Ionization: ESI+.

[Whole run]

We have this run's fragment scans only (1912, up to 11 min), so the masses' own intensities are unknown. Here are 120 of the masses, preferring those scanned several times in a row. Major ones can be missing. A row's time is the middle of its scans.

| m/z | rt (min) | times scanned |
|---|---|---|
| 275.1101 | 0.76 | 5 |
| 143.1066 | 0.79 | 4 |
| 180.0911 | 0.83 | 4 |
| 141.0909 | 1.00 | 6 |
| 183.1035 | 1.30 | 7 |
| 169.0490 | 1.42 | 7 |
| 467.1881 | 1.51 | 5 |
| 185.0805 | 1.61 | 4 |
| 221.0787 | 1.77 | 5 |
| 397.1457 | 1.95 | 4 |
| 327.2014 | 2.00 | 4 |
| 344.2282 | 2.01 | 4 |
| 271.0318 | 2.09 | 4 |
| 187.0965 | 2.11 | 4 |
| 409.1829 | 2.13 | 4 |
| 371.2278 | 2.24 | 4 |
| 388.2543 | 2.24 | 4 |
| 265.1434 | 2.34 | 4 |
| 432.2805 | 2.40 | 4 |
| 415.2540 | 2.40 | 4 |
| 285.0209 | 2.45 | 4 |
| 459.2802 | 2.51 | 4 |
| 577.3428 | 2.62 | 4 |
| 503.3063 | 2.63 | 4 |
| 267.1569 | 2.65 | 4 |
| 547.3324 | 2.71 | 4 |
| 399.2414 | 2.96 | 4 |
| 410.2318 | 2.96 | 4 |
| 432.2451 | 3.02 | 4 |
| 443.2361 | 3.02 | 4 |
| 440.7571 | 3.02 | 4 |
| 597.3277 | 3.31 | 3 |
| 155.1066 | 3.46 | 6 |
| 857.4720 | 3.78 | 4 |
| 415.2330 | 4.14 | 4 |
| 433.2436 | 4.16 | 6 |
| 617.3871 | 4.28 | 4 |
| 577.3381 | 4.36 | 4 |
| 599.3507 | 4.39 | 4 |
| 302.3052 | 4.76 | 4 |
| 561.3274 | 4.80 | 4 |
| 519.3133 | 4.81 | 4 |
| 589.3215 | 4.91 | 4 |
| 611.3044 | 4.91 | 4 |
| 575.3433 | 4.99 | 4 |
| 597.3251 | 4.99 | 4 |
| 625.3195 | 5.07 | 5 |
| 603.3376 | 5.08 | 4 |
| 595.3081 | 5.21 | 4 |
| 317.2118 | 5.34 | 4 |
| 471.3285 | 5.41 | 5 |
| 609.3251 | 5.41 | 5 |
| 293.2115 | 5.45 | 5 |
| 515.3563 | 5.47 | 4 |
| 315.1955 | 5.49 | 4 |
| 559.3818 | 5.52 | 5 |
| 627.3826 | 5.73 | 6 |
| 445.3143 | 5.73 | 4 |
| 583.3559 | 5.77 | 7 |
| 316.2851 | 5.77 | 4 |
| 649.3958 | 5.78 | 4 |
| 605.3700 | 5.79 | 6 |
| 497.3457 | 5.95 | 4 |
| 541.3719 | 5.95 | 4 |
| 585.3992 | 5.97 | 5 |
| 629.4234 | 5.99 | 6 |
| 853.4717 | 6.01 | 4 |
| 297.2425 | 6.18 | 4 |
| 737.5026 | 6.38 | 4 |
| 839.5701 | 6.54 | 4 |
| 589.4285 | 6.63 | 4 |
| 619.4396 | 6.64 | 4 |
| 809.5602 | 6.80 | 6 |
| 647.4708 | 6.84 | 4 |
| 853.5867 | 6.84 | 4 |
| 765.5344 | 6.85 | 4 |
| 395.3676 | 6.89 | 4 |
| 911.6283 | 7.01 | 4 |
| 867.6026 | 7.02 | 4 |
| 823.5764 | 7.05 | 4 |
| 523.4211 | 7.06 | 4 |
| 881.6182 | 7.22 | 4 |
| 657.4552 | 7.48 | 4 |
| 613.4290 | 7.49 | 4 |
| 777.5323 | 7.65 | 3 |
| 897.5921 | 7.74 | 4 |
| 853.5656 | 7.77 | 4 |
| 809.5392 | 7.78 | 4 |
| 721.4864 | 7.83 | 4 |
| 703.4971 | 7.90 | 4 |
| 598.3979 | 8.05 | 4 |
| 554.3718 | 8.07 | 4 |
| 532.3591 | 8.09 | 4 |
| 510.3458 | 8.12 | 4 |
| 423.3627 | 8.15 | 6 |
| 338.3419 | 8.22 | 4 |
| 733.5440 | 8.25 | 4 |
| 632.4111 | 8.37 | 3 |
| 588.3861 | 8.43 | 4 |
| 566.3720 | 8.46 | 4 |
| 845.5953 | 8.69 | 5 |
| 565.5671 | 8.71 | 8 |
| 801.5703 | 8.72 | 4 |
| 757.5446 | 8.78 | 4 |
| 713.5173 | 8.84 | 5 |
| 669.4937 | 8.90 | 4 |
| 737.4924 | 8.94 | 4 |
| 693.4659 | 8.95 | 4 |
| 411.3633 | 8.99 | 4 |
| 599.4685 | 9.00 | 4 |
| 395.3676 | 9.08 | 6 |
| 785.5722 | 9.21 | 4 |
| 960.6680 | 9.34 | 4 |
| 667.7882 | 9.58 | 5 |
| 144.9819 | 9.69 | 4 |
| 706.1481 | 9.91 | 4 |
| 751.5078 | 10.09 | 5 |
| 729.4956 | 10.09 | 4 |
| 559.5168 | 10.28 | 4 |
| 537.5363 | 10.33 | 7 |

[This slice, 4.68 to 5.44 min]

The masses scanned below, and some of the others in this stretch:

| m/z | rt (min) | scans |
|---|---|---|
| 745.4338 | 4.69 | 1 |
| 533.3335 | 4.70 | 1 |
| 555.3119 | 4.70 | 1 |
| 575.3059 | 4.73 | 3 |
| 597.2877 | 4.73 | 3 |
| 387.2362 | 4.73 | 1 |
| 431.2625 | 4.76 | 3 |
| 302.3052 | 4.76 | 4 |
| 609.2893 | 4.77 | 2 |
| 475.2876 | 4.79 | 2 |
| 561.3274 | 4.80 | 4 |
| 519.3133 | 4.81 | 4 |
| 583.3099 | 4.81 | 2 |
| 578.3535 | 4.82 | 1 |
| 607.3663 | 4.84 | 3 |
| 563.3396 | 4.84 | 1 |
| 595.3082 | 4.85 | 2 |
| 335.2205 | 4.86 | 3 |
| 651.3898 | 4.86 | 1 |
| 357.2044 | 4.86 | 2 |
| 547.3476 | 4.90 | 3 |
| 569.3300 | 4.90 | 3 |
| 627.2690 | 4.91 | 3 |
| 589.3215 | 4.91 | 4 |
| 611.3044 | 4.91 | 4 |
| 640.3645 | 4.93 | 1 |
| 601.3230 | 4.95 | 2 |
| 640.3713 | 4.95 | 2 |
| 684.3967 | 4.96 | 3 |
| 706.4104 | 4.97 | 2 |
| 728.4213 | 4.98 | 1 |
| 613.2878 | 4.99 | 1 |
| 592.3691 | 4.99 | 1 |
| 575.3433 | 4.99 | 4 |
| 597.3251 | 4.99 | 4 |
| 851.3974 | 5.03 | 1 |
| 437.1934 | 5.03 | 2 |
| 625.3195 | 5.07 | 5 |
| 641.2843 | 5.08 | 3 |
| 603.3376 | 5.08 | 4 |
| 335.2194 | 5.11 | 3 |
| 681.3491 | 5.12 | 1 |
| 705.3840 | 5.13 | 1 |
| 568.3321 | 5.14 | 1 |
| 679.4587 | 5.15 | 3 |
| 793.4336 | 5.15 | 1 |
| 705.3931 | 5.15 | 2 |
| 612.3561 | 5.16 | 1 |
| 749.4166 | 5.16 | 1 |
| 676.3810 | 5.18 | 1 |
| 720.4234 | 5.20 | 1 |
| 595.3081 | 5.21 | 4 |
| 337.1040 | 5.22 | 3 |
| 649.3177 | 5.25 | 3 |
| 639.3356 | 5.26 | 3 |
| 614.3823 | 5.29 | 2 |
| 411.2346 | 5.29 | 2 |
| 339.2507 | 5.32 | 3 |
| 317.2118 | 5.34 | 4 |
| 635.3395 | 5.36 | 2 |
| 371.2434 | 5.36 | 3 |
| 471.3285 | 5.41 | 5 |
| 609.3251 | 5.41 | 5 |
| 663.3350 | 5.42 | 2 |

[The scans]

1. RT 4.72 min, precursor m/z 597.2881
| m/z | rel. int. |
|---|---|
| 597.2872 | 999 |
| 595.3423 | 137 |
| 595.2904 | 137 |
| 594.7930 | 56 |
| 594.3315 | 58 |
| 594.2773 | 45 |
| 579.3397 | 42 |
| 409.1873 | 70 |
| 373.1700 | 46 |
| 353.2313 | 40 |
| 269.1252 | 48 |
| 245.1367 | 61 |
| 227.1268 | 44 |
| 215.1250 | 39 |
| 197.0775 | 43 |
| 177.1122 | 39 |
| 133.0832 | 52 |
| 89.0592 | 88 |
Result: Ion formula probably C28H46NaO12+. A better scan would help confirm this.

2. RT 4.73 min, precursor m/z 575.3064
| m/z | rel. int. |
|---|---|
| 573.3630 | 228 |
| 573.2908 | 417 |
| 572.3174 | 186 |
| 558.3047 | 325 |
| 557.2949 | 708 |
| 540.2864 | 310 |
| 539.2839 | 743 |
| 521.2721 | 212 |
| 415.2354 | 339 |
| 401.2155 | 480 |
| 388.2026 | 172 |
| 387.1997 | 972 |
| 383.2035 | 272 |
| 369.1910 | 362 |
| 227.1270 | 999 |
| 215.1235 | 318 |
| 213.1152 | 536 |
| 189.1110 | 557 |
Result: Ion formula probably C28H47O12+.
Peak formulas, by exact mass: 189.1110 C9H17O4+; 227.1270 C12H19O4+; 369.1910 C19H29O7+; 387.1997 C19H31O8+ (C9H16O4 lost); 401.2155 C20H33O8+ (C8H14O4 lost); 521.2721 C28H41O9+ (3 H2O lost); 539.2839 C28H43O10+ (2 H2O lost); 557.2949 C28H45O11+ (H2O lost); 558.3047 C28H46O11+•

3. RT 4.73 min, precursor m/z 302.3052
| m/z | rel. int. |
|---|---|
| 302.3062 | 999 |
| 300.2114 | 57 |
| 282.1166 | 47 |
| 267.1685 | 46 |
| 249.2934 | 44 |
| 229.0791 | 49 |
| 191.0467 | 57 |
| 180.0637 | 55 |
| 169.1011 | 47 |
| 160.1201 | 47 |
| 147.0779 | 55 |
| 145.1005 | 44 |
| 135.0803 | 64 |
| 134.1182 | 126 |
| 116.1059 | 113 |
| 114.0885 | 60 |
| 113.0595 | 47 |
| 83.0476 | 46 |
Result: The ion is C18H40NO2+.

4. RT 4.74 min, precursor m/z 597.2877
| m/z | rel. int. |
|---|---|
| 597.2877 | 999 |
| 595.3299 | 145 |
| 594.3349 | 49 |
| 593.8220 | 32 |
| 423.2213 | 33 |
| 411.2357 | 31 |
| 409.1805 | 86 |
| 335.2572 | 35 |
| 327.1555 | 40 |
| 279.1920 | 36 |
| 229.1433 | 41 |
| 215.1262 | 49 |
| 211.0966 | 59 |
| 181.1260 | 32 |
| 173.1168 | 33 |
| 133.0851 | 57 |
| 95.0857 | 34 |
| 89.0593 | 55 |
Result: Ion formula probably C28H46NaO12+.

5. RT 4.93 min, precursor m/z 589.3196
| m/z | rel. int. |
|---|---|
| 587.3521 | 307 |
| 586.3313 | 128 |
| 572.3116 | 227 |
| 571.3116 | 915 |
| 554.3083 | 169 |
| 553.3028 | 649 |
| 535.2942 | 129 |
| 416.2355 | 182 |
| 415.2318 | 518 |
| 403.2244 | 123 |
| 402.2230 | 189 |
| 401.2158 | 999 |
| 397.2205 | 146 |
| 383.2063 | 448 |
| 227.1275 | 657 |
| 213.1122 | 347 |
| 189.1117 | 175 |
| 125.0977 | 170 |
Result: Ion formula probably C29H49O12+.
Peak formulas, by exact mass: 189.1117 C9H17O4+; 213.1122 C11H17O4+; 227.1275 C12H19O4+; 383.2063 C20H31O7+; 397.2205 C21H33O7+ (C8H16O5 lost); 401.2158 C20H33O8+ (C9H16O4 lost); 402.2230 C20H34O8+•; 415.2318 C21H35O8+ (C8H14O4 lost); 571.3116 C29H47O11+ (H2O lost)

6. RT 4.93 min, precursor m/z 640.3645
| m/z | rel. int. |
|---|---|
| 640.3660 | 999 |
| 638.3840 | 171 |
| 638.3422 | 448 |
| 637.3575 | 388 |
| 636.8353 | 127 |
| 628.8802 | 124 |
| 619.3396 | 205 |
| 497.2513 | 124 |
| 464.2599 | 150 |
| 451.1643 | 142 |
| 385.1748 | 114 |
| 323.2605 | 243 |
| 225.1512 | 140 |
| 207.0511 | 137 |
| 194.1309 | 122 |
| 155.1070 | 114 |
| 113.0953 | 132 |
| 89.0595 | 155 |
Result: Low-mass fragments fit 155.1070 C9H15O2+, 89.0595 C4H9O2+.

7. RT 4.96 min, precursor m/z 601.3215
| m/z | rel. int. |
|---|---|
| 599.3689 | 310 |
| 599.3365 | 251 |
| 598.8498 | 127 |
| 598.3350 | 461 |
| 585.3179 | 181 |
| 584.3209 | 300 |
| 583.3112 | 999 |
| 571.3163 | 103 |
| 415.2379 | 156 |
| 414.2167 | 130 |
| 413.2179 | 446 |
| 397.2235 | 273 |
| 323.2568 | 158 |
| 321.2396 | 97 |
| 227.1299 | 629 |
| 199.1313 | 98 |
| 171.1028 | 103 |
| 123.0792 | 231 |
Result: The ion is C30H49O12+. A better scan would help confirm this.

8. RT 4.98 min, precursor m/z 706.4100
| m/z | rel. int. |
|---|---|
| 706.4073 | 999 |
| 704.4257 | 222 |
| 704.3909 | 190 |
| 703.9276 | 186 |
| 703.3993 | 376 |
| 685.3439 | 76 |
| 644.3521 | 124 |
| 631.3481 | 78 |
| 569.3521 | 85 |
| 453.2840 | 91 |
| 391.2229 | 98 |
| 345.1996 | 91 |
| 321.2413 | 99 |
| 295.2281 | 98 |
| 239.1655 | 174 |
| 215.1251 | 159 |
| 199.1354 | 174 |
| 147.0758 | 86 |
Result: Low-mass fragments fit 147.0758 C5H11N2O3+.

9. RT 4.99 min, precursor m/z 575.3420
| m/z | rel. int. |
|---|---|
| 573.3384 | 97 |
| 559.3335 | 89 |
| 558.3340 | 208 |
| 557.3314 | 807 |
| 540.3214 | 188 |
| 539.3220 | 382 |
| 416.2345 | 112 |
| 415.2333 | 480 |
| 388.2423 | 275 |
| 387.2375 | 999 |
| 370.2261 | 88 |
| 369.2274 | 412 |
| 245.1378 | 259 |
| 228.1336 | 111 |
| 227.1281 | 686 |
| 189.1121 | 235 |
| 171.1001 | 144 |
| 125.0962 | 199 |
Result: Ion formula probably C29H51O11+.
Peak formulas, by exact mass: 125.0962 C8H13O+; 189.1121 C9H17O4+; 227.1281 C12H19O4+; 245.1378 C12H21O5+; 369.2274 C20H33O6+; 387.2375 C20H35O7+ (C9H16O4 lost); 415.2333 C21H35O8+ (C8H16O3 lost); 539.3220 C29H47O9+ (2 H2O lost); 557.3314 C29H49O10+ (H2O lost)

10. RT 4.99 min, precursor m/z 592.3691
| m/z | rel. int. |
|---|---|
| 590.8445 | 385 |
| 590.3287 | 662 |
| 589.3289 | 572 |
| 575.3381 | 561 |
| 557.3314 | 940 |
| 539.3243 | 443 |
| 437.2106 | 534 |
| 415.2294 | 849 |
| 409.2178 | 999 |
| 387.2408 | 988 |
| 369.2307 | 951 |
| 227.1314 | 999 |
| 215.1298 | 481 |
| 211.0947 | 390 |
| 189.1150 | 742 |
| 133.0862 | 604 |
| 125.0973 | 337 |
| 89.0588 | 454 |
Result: The ion is C29H54NO11+. A better scan would help confirm this.

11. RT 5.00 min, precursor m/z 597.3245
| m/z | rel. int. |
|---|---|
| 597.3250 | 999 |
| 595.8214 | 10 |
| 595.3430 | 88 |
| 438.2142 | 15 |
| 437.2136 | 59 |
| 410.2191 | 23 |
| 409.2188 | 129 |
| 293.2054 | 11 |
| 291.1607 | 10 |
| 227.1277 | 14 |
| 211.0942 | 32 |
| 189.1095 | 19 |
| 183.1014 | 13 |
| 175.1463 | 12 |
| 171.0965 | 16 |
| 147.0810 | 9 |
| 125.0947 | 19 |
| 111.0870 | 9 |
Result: Ion formula probably C29H50NaO11+.
Peak formulas, by exact mass: 147.0810 C10H11O+; 183.1014 C10H15O3+; 211.0942 C9H16NaO4+; 227.1277 C12H19O4+; 409.2188 C20H34NaO7+ (C9H16O4 lost); 437.2136 C21H34NaO8+ (C8H16O3 lost); 597.3250 precursor

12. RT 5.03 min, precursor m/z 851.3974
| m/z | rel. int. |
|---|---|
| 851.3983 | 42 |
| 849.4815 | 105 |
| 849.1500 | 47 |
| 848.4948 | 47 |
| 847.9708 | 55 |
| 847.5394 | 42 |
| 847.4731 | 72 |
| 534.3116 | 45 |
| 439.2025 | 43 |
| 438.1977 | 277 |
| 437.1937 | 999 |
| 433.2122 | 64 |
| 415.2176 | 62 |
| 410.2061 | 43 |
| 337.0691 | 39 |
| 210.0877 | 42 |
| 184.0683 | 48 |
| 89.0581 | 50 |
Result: Ion formula probably C48H60NaO12+. A better scan would help confirm this.
Peak formulas, by exact mass: 415.2176 C17H35O11+; 433.2122 C29H30NaO2+; 851.3983 precursor

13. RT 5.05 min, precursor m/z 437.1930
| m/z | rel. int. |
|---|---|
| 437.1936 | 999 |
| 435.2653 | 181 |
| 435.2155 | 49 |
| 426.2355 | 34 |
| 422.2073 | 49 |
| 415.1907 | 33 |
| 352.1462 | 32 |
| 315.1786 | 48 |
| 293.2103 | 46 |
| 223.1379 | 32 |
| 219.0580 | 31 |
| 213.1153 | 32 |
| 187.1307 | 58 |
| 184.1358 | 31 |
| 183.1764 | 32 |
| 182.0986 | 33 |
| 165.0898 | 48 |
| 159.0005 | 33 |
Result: Ion formula probably C24H30NaO6+. A better scan would help confirm this.

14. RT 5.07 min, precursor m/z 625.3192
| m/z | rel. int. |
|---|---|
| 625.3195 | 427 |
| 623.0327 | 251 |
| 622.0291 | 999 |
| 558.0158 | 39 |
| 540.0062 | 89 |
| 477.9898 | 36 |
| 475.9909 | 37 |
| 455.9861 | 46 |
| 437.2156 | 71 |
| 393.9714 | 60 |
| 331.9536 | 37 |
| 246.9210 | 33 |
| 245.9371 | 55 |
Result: Ion formula probably C30H50NaO12+. This ion alone may not settle the call. Some main peaks are unassigned, so the spectrum may be mixed.

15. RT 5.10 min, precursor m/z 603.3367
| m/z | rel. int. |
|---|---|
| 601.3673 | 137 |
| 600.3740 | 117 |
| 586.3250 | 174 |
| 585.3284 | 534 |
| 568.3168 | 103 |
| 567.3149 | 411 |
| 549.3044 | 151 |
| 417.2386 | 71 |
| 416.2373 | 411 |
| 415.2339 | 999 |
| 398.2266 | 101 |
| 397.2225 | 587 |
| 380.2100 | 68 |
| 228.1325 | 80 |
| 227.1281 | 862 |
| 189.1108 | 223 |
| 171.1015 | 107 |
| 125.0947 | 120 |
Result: Ion formula probably C30H51O12+.
Peak formulas, by exact mass: 171.1015 C9H15O3+; 189.1108 C9H17O4+; 227.1281 C12H19O4+; 397.2225 C21H33O7+; 415.2339 C21H35O8+ (C9H16O4 lost); 549.3044 C30H45O9+ (3 H2O lost); 567.3149 C30H47O10+ (2 H2O lost); 585.3284 C30H49O11+ (H2O lost)

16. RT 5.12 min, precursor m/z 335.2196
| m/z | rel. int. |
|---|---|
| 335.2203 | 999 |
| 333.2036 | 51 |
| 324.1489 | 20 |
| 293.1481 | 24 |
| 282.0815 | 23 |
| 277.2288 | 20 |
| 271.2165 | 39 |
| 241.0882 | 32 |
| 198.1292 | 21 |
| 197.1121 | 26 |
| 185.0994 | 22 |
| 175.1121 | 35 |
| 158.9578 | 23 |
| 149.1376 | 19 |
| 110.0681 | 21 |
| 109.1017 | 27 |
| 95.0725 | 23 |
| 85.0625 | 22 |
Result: Ion formula probably C18H32NaO4+.

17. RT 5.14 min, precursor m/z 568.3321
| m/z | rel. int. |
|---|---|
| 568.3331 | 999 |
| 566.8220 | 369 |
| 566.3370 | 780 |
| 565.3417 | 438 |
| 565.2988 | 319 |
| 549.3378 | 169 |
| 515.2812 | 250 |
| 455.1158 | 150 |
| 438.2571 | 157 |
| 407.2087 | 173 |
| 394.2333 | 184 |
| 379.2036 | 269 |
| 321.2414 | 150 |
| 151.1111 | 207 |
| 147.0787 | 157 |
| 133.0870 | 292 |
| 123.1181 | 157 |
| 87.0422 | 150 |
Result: No confident match or formula.

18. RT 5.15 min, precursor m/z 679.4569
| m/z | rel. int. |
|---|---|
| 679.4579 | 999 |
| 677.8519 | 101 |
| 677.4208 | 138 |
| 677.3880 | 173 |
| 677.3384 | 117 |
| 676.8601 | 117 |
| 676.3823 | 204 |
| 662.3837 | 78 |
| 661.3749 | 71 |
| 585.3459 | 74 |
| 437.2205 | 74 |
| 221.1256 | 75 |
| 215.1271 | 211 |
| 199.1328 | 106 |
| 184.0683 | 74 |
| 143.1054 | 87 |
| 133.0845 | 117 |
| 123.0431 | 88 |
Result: Ion formula probably C33H68NaO12+. This ion alone may not settle the call.

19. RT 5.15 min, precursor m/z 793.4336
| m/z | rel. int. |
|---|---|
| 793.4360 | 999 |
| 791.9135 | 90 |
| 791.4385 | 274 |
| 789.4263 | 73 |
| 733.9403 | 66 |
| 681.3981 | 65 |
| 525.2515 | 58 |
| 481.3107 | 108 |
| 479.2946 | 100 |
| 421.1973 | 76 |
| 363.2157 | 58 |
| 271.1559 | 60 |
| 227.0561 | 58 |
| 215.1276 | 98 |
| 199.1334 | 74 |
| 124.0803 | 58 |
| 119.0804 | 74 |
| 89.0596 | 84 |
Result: Ion formula probably C40H66NaO14+.

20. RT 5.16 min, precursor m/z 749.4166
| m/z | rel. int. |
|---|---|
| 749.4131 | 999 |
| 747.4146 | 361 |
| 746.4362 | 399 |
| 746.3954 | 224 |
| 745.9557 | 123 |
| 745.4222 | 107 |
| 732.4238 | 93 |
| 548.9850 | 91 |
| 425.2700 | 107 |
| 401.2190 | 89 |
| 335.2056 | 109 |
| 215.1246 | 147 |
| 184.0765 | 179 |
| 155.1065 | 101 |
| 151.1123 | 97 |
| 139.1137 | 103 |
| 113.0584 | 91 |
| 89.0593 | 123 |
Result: Low-mass fragments fit 155.1065 C9H15O2+, 89.0593 C4H9O2+.

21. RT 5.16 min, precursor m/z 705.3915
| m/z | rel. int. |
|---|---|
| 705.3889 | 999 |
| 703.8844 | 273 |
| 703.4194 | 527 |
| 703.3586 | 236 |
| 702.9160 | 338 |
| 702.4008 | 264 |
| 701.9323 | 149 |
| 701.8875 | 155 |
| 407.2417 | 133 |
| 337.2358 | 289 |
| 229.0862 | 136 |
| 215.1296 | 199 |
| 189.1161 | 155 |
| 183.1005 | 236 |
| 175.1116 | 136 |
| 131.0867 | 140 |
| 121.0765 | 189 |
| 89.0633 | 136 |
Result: Low-mass fragments fit 121.0765 C7H9N2+.

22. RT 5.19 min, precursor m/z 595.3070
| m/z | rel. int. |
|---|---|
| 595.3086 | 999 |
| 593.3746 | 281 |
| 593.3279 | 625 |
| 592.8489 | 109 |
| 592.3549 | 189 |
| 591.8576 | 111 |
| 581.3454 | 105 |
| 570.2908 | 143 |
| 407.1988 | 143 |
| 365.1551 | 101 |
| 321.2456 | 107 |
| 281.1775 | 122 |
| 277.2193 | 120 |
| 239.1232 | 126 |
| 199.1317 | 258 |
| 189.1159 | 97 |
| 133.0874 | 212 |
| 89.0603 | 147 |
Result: Ion formula probably C30H44N4NaO7+. This ion alone may not settle the call.

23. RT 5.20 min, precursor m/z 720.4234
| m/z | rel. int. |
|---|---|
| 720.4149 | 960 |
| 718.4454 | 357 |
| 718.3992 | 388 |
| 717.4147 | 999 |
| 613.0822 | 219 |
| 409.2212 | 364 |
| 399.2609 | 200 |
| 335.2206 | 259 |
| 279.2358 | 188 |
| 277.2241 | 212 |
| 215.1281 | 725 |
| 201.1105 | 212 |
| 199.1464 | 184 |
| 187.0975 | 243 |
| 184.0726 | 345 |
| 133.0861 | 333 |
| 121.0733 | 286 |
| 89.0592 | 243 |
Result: Low-mass fragments fit 133.0861 C6H13O3+, 89.0592 C4H9O2+.

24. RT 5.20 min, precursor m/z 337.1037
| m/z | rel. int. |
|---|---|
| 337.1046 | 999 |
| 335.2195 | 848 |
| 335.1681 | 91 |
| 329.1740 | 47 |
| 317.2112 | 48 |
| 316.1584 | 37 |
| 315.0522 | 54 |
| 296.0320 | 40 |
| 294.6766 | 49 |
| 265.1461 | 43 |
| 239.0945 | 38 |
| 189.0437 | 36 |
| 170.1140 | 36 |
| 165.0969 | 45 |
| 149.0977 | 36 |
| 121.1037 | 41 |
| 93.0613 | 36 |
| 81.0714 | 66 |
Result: Ion formula probably C18H18NaO5+. A better scan would help confirm this.

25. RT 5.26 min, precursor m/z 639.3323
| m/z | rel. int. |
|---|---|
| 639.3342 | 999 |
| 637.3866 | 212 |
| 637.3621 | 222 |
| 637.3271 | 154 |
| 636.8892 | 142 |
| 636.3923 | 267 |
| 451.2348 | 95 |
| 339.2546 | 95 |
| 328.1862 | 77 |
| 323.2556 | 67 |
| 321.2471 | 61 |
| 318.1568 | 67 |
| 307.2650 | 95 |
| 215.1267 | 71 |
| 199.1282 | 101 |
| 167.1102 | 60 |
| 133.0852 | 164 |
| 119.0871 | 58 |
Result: Ion formula probably C31H52NaO12+. A better scan would help confirm this.

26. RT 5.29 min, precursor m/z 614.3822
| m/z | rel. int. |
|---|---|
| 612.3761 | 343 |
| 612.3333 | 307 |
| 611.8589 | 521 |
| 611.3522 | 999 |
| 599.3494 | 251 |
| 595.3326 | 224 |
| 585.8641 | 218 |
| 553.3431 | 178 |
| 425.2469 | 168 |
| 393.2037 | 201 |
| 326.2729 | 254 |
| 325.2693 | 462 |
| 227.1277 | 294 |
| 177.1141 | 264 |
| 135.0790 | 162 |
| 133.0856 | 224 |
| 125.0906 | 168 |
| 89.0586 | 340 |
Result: Low-mass fragments fit 133.0856 C6H13O3+.

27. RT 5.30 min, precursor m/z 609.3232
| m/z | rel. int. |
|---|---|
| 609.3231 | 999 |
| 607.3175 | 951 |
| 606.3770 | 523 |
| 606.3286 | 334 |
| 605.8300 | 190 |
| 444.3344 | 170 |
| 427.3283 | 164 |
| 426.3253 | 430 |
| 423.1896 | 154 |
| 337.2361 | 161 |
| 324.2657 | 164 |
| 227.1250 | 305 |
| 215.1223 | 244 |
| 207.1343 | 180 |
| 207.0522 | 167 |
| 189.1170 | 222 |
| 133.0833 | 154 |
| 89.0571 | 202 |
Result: Ion formula probably C30H50NaO11+. This ion alone may not settle the call.

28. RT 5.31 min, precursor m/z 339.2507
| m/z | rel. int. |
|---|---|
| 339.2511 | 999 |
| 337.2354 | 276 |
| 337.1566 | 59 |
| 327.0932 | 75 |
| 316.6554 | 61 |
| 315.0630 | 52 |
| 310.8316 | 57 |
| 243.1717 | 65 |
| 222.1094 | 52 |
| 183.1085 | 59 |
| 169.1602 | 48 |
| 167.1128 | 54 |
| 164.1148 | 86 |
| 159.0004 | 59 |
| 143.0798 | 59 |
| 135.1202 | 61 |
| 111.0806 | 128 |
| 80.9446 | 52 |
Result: Ion formula probably C18H36NaO4+. A better scan would help confirm this.

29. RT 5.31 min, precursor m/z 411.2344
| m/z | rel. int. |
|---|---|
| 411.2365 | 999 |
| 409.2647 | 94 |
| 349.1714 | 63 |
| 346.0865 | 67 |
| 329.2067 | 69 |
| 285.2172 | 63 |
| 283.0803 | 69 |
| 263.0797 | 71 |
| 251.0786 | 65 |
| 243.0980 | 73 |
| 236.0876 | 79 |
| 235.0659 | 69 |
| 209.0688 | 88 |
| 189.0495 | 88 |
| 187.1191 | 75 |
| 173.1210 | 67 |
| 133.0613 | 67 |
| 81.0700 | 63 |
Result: Ion formula probably C20H36NaO7+. This ion alone may not settle the call.

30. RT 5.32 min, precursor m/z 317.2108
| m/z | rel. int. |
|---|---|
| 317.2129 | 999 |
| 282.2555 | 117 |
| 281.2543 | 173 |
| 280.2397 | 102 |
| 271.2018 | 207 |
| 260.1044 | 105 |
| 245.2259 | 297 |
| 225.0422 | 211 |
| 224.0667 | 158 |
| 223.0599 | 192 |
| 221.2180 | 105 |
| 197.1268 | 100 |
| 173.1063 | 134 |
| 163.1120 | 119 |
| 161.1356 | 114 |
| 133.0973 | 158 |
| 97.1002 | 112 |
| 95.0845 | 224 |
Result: Low-mass fragments fit 163.1120 C11H15O+.

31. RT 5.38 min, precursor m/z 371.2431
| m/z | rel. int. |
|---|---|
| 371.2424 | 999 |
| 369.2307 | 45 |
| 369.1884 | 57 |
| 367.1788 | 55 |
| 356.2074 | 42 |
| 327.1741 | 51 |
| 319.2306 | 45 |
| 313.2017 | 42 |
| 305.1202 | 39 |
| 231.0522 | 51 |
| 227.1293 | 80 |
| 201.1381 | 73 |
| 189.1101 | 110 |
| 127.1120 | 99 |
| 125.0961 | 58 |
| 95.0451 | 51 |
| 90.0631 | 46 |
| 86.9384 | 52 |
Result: Ion formula probably C20H35O6+. A better scan would help confirm this.

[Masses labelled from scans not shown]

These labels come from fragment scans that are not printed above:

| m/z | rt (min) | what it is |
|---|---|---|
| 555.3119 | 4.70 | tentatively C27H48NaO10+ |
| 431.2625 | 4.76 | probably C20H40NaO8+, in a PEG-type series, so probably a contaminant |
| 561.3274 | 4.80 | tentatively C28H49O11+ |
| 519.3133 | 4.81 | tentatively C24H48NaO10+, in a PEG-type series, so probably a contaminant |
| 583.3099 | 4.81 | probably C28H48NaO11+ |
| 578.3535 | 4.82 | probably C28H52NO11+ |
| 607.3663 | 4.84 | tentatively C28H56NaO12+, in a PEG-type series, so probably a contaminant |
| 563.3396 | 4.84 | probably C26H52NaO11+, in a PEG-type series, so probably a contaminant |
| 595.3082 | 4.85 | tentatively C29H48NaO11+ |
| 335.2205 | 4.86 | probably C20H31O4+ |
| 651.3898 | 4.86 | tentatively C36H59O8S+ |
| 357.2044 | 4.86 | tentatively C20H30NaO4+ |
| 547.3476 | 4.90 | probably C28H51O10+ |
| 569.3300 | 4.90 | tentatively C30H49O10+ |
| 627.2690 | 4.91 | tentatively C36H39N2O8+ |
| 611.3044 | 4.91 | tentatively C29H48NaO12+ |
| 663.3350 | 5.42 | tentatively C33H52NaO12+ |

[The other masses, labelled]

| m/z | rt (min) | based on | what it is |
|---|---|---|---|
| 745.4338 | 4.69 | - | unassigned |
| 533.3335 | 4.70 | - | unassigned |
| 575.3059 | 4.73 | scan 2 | tentatively C28H47O12+ |
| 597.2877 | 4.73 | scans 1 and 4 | tentatively C28H46NaO12+ |
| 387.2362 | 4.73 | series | likely an ethoxylated polymer, in a series with steps of C2H4O |
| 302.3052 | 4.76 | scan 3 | probably C18H40NO2+ |
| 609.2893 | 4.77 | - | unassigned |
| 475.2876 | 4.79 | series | likely an ethoxylated polymer, in a series with steps of C2H4O |
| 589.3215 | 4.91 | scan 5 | tentatively C29H49O12+ |
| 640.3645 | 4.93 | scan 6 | unassigned |
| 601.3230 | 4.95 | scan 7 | probably C30H49O12+ |
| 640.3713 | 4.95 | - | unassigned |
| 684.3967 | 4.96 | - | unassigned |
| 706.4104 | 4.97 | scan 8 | unassigned |
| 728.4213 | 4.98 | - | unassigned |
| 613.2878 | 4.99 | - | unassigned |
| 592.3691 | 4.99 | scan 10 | probably C29H54NO11+ |
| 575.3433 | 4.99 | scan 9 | tentatively C29H51O11+ |
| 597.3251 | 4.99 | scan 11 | tentatively C29H50NaO11+ |
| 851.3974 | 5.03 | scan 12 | tentatively C48H60NaO12+ |
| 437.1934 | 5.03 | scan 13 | tentatively C24H30NaO6+ |
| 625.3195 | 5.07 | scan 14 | tentatively C30H50NaO12+ (the spectrum may be mixed) |
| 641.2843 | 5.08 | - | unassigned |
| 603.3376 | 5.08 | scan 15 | tentatively C30H51O12+ |
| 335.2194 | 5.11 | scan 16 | tentatively C18H32NaO4+ |
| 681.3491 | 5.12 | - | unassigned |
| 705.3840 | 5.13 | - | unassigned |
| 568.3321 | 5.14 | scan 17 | unassigned |
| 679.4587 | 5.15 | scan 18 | tentatively C33H68NaO12+ |
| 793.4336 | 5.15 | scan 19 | tentatively C40H66NaO14+ |
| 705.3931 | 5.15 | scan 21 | unassigned |
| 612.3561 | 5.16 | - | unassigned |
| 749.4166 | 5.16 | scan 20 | unassigned |
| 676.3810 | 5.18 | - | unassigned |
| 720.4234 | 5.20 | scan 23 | unassigned |
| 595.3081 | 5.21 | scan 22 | tentatively C30H44N4NaO7+ |
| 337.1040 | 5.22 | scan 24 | tentatively C18H18NaO5+ |
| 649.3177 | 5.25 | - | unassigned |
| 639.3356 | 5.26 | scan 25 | tentatively C31H52NaO12+ |
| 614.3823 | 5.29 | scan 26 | unassigned |
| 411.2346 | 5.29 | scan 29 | tentatively C20H36NaO7+ |
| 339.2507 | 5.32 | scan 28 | tentatively C18H36NaO4+ |
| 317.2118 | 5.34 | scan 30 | unassigned |
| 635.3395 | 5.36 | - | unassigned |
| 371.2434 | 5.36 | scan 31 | tentatively C20H35O6+ |
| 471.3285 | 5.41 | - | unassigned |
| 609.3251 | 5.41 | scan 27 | tentatively C30H50NaO11+ |